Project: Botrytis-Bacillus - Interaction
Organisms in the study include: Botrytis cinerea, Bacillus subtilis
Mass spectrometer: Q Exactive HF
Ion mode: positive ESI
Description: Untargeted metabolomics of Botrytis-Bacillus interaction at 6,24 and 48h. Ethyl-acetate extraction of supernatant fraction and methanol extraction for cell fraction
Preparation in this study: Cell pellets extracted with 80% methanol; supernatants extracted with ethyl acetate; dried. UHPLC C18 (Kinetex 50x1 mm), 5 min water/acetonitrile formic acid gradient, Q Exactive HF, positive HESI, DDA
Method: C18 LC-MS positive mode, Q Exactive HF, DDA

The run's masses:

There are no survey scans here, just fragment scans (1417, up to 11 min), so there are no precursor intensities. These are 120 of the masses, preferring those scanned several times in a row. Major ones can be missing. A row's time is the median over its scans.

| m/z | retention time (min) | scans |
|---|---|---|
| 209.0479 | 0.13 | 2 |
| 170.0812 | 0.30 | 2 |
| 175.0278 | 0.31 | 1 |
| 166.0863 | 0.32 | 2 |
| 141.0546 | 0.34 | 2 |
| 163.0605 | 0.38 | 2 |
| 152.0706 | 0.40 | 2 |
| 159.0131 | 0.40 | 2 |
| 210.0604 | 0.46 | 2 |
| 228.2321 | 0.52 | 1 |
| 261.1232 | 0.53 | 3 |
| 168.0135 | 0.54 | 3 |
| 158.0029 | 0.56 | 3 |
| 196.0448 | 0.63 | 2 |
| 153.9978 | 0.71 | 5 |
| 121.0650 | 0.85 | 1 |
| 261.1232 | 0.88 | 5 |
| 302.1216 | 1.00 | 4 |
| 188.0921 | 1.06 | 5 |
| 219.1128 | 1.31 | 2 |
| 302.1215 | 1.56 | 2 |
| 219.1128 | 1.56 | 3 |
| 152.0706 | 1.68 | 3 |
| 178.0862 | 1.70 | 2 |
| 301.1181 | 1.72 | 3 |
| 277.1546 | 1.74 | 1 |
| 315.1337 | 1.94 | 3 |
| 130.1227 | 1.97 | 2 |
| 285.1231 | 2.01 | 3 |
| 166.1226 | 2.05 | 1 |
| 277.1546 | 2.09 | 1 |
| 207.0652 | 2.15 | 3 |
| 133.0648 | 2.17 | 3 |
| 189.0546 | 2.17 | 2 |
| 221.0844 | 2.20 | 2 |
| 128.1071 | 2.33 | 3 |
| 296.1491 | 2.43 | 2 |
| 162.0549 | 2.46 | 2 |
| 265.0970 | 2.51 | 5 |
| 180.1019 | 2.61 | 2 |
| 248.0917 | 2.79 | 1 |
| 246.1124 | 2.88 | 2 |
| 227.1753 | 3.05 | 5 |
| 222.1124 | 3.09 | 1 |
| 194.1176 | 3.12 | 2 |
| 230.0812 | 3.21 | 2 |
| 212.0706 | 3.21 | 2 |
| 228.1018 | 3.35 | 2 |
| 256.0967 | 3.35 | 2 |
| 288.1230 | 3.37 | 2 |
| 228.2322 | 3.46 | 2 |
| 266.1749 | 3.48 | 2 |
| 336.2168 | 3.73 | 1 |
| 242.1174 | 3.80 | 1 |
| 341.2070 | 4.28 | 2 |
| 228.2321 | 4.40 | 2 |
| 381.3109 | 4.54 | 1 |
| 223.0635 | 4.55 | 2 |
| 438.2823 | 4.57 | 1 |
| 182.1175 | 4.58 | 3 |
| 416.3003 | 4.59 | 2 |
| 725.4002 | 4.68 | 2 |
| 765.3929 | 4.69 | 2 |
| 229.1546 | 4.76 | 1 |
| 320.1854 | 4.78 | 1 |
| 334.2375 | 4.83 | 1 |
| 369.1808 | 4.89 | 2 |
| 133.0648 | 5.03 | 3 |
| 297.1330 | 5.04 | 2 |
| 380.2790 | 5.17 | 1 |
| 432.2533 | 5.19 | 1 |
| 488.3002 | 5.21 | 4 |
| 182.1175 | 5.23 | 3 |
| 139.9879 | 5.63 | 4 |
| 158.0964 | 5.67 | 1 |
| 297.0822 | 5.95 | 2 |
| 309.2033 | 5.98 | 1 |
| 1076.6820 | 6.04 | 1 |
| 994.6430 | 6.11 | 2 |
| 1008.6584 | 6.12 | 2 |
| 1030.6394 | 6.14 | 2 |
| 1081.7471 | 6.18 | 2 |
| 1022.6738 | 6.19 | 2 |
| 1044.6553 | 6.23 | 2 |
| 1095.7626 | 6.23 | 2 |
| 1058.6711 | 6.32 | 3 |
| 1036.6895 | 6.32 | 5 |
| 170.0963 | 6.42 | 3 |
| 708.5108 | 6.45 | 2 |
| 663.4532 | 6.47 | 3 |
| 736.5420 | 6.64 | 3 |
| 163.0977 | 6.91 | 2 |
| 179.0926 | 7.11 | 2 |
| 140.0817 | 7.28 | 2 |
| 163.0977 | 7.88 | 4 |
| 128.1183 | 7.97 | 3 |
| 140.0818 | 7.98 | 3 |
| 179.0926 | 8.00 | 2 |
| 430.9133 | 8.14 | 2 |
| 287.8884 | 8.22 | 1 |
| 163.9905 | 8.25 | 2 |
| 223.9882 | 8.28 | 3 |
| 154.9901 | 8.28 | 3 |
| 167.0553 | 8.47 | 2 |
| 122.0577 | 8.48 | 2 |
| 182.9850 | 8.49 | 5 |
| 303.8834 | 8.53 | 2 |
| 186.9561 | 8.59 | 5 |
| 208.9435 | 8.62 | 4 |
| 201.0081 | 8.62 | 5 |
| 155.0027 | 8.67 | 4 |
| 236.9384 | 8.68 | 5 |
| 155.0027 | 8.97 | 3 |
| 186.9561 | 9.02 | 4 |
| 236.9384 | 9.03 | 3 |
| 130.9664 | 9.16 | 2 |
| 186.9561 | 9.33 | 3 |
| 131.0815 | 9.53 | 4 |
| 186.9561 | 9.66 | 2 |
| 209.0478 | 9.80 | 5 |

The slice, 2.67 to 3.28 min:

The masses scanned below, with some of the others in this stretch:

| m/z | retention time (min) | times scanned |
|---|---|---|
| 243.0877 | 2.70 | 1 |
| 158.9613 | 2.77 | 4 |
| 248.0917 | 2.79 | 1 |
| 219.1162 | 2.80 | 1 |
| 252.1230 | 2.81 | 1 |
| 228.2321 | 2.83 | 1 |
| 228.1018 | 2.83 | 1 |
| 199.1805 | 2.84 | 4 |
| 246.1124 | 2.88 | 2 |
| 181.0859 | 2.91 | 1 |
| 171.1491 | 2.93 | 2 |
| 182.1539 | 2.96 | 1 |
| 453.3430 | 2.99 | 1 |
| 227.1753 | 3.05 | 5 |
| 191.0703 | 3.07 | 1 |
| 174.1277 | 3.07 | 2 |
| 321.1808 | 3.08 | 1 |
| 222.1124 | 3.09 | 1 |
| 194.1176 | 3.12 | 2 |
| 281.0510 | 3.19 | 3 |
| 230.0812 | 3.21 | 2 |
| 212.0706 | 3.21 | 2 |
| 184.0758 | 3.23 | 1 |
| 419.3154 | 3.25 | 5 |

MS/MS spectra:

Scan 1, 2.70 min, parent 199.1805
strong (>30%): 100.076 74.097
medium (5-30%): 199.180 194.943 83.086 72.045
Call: Ion C11H23N2O+, likely [M+H]+ of C11H22N2O; structure open. Confidence 0.96. Class: Organic carbonic acids and derivatives.
Peak formulas, by exact mass: m/z 199.180 precursor | m/z 100.076 C5H10NO+ loss of C6H13N | m/z 83.086 C6H11+ | m/z 74.097 C4H12N+ | m/z 72.045 C3H6NO+
Structure candidates for C11H22N2O [M+H]+, most likely first: 3-cyclohexyl-1,1-diethylurea, CCN(CC)C(=O)NC1CCCCC1, p=20% | not listed, p=80%

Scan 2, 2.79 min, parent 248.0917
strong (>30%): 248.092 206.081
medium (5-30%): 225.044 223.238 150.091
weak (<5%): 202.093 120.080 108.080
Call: Best ion formula, uncertain: C13H14NO4+. Confidence 0.51.
Peak formulas, by exact mass: m/z 248.092 precursor | m/z 206.081 C11H12NO3+ loss of C2H2O | m/z 150.091 C9H12NO+ loss of C4H2O3

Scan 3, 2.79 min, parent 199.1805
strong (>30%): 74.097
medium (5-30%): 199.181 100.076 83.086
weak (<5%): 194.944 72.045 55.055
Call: Ion C11H23N2O+, likely [M+H]+ of C11H22N2O; structure open. Confidence 0.96.
Peak formulas, by exact mass: m/z 199.181 precursor | m/z 100.076 C5H10NO+ loss of C6H13N | m/z 83.086 C6H11+ | m/z 74.097 C4H12N+ | m/z 72.045 C3H6NO+
Structure candidates for C11H22N2O [M+H]+, most likely first: 3-cyclohexyl-1,1-diethylurea, CCN(CC)C(=O)NC1CCCCC1, p=20% | not listed, p=80%

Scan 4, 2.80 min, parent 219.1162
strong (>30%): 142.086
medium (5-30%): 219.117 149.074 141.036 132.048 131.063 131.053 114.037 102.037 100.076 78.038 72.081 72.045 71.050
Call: Ion C9H19N2O2S+, likely [M+H]+ of C9H18N2O2S; structure open. Confidence 0.98. Class: Carboxylic acids and derivatives.
Peak formulas, by exact mass: m/z 219.117 precursor | m/z 149.074 C5H13N2OS+ loss of C4H6O | m/z 142.086 C7H12NO2+ loss of C2H7NS | m/z 141.036 C7H9OS+ | m/z 132.048 C5H10NOS+ loss of C4H9NO | m/z 131.063 C5H11N2S+ loss of C4H8O2 | m/z 131.053 C6H11OS+ loss of C3H8N2O | m/z 114.037 C5H8NS+ | m/z 102.037 C4H8NS+ | m/z 100.076 C5H10NO+ | m/z 78.038 C2H8NS+ | m/z 72.081 C4H10N+ | m/z 72.045 C3H6NO+ | m/z 71.050 C4H7O+
Structure candidates for C9H18N2O2S [M+H]+, most likely first: CC(C)C(=O)NCCC(=O)NCCS (in silico), p=16% | N-[3-oxo-3-(2-sulfanylethylamino)propyl]butanamide, CCCC(=O)NCCC(=O)NCCS, p=8% | not listed, p=76%

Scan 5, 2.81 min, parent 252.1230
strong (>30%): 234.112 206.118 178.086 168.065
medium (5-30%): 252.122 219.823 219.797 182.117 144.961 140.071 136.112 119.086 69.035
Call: Ion formula C13H18NO4+; adduct and structure open. Confidence 1.00.
Peak formulas, by exact mass: m/z 252.122 precursor | m/z 206.118 C12H16NO2+ loss of CH2O2 | m/z 178.086 C10H12NO2+ loss of C3H6O2 | m/z 168.065 C8H10NO3+ loss of C5H8O | m/z 140.071 C7H10NO2+ | m/z 136.112 C9H14N+ | m/z 119.086 C9H11+

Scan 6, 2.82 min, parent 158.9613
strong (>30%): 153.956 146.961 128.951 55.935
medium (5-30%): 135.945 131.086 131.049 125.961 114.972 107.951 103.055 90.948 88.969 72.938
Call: Reads as salt cluster ion. Confidence 0.80.

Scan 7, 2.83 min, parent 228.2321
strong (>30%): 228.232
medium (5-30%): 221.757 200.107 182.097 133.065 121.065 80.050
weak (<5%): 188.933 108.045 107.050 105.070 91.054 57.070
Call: Ion formula C14H30NO+; adduct and structure open. This scan alone may not settle the call.

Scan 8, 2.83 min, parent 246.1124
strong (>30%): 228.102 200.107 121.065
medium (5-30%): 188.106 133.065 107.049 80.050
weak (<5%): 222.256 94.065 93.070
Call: Ion formula C14H16NO3+; adduct and structure open. Confidence 1.00.
Peak formulas, by exact mass: m/z 228.102 C14H14NO2+ loss of H2O | m/z 200.107 C13H14NO+ loss of CH2O2 | m/z 133.065 C9H9O+ | m/z 121.065 C8H9O+ | m/z 107.049 C7H7O+ | m/z 94.065 C6H8N+ | m/z 80.050 C5H6N+

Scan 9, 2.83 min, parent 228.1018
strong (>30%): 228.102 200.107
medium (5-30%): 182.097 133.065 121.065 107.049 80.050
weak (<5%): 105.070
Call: Ion formula C14H14NO2+; adduct and structure open. Confidence 0.99.
Peak formulas, by exact mass: m/z 228.102 precursor | m/z 200.107 C13H14NO+ loss of CO | m/z 182.097 C13H12N+ loss of CH2O2 | m/z 133.065 C9H9O+ loss of C5H5NO | m/z 121.065 C8H9O+ | m/z 107.049 C7H7O+ | m/z 105.070 C8H9+ | m/z 80.050 C5H6N+

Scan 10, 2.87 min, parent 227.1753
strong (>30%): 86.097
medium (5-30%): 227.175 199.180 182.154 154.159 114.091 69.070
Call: Ion formula C12H23N2O2+; adduct and structure open. Confidence 1.00. Class: Carboxylic acids and derivatives.
Peak formulas, by exact mass: m/z 227.175 precursor | m/z 199.180 C11H23N2O+ loss of CO | m/z 182.154 C11H20NO+ loss of CH3NO | m/z 154.159 C10H20N+ loss of C2H3NO2 | m/z 114.091 C6H12NO+ | m/z 86.097 C5H12N+ | m/z 69.070 C5H9+

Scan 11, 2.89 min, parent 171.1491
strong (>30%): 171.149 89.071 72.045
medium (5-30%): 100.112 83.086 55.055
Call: Ion C9H19N2O+, likely [M+H]+ of C9H18N2O; structure open. Confidence 0.90.
Peak formulas, by exact mass: m/z 171.149 precursor | m/z 100.112 C6H14N+ loss of C3H5NO | m/z 89.071 C3H9N2O+ loss of C6H10 | m/z 83.086 C6H11+ loss of C3H8N2O | m/z 72.045 C3H6NO+ loss of C6H13N | m/z 55.055 C4H7+
Structure candidates for C9H18N2O [M+H]+, most likely first: 3-Cyclohexyl-1,1-dimethylurea, CN(C)C(=O)NC1CCCCC1, p=28% | not listed, p=72%

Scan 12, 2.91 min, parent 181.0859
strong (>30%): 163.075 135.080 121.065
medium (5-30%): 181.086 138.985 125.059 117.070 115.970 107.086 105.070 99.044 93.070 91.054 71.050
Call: Ion formula C10H13O3+; adduct and structure open. Confidence 1.00.
Peak formulas, by exact mass: m/z 181.086 precursor | m/z 163.075 C10H11O2+ loss of H2O | m/z 135.080 C9H11O+ loss of CH2O2 | m/z 125.059 C7H9O2+ loss of C3H4O | m/z 121.065 C8H9O+ loss of C2H4O2 | m/z 117.070 C9H9+ loss of CH2O2 + H2O | m/z 107.086 C8H11+ loss of C2H2O3 | m/z 105.070 C8H9+ loss of C2H4O3 | m/z 99.044 C5H7O2+ loss of C5H6O | m/z 93.070 C7H9+ loss of C3H4O3 | m/z 91.054 C7H7+ loss of C3H6O3 | m/z 71.050 C4H7O+

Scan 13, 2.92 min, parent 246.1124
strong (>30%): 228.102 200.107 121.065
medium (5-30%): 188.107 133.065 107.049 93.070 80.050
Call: Ion formula C14H16NO3+; adduct and structure open. Confidence 1.00.
Peak formulas, by exact mass: m/z 228.102 C14H14NO2+ loss of H2O | m/z 200.107 C13H14NO+ loss of CH2O2 | m/z 188.107 C12H14NO+ loss of C2H2O2 | m/z 133.065 C9H9O+ | m/z 121.065 C8H9O+ | m/z 107.049 C7H7O+ | m/z 93.070 C7H9+ | m/z 80.050 C5H6N+

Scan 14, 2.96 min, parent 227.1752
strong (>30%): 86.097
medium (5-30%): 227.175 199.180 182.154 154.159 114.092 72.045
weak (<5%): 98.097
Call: Ion formula C12H23N2O2+; adduct and structure open. Confidence 1.00.
Peak formulas, by exact mass: m/z 227.175 precursor | m/z 199.180 C11H23N2O+ loss of CO | m/z 182.154 C11H20NO+ loss of CH3NO | m/z 154.159 C10H20N+ loss of C2H3NO2 | m/z 114.092 C6H12NO+ | m/z 86.097 C5H12N+ | m/z 72.045 C3H6NO+

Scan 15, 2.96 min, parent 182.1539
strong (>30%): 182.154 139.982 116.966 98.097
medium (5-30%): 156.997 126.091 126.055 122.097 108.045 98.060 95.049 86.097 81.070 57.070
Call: Ion formula C11H20NO+; adduct and structure open. May be an in-source fragment.

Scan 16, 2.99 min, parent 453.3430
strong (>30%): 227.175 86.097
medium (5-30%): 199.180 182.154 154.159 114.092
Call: Ion formula C24H45N4O4+; adduct and structure open. Confidence 0.99. Class: Carboxylic acids and derivatives.
Peak formulas, by exact mass: m/z 227.175 C12H23N2O2+ | m/z 199.180 C11H23N2O+ | m/z 182.154 C11H20NO+ | m/z 154.159 C10H20N+ | m/z 114.092 C6H12NO+ | m/z 86.097 C5H12N+

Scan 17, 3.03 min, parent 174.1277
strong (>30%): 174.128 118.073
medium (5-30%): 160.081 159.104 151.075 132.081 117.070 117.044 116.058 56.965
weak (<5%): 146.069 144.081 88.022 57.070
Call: Ion C12H16N+, likely [M+H]+ of C12H15N; structure open.

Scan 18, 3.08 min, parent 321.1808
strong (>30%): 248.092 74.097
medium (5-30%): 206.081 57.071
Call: Ion C17H25N2O4+, likely [M+H]+ of C17H24N2O4; structure open. Confidence 0.84.
Peak formulas, by exact mass: m/z 248.092 C13H14NO4+ loss of C4H11N | m/z 206.081 C11H12NO3+ | m/z 74.097 C4H12N+ | m/z 57.071 C4H9+

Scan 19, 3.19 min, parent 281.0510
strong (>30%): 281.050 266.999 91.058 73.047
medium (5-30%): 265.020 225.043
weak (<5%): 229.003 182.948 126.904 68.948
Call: Reads as siloxane background ion. Confidence 0.95.

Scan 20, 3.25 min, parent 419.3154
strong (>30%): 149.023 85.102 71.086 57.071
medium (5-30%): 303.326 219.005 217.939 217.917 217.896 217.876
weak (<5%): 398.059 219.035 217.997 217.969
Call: Ion C26H43O4+, likely [M+H]+ of C26H42O4; structure open. Confidence 0.92. Class: Benzene and substituted derivatives. This scan alone may not settle the call.
Peak formulas, by exact mass: m/z 149.023 C8H5O3+ | m/z 85.102 C6H13+ | m/z 71.086 C5H11+ | m/z 57.071 C4H9+

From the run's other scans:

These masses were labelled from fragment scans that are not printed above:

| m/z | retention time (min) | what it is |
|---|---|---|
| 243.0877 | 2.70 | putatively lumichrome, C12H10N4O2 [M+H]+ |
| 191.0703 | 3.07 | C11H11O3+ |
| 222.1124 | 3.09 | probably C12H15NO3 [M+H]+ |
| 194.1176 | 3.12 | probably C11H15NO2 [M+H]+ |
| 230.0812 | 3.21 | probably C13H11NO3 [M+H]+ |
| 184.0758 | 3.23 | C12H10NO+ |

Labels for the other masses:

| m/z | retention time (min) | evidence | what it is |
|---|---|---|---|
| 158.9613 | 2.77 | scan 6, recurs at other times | probably a salt cluster ion (perhaps background, or a peak's tail) |
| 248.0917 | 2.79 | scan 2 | tentatively C13H14NO4+ |
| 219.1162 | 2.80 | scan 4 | probably C9H18N2O2S [M+H]+ |
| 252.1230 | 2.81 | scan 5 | C13H18NO4+ |
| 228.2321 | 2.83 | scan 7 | probably C14H30NO+ |
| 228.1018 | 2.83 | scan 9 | C14H14NO2+ |
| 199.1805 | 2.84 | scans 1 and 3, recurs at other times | probably C11H22N2O [M+H]+ (perhaps background, or a peak's tail) |
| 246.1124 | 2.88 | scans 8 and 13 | C14H16NO3+ |
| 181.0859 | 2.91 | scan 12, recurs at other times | C10H13O3+ (perhaps background, or a peak's tail) |
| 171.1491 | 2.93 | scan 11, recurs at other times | probably C9H18N2O [M+H]+ (perhaps background, or a peak's tail) |
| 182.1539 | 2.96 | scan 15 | probably C11H20NO+ |
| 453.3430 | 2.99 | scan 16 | C24H45N4O4+ |
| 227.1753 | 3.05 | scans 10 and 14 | C12H23N2O2+ |
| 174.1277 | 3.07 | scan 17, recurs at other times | probably C12H15N [M+H]+ (perhaps background, or a peak's tail) |
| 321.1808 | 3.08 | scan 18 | probably C17H24N2O4 [M+H]+ |
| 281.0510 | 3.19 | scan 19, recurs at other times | probably a siloxane background ion (perhaps background, or a peak's tail) |
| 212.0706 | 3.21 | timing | probably [M+H-H2O]+ of the molecule that gives 230.0812 (C13H11NO3) |
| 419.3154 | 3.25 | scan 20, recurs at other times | probably C26H42O4 [M+H]+ (perhaps background, or a peak's tail) |

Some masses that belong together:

- At 3.21 min, 2 masses probably come from one molecule, C13H11NO3: 230.0812 [M+H]+ and 212.0706 [M+H-H2O]+.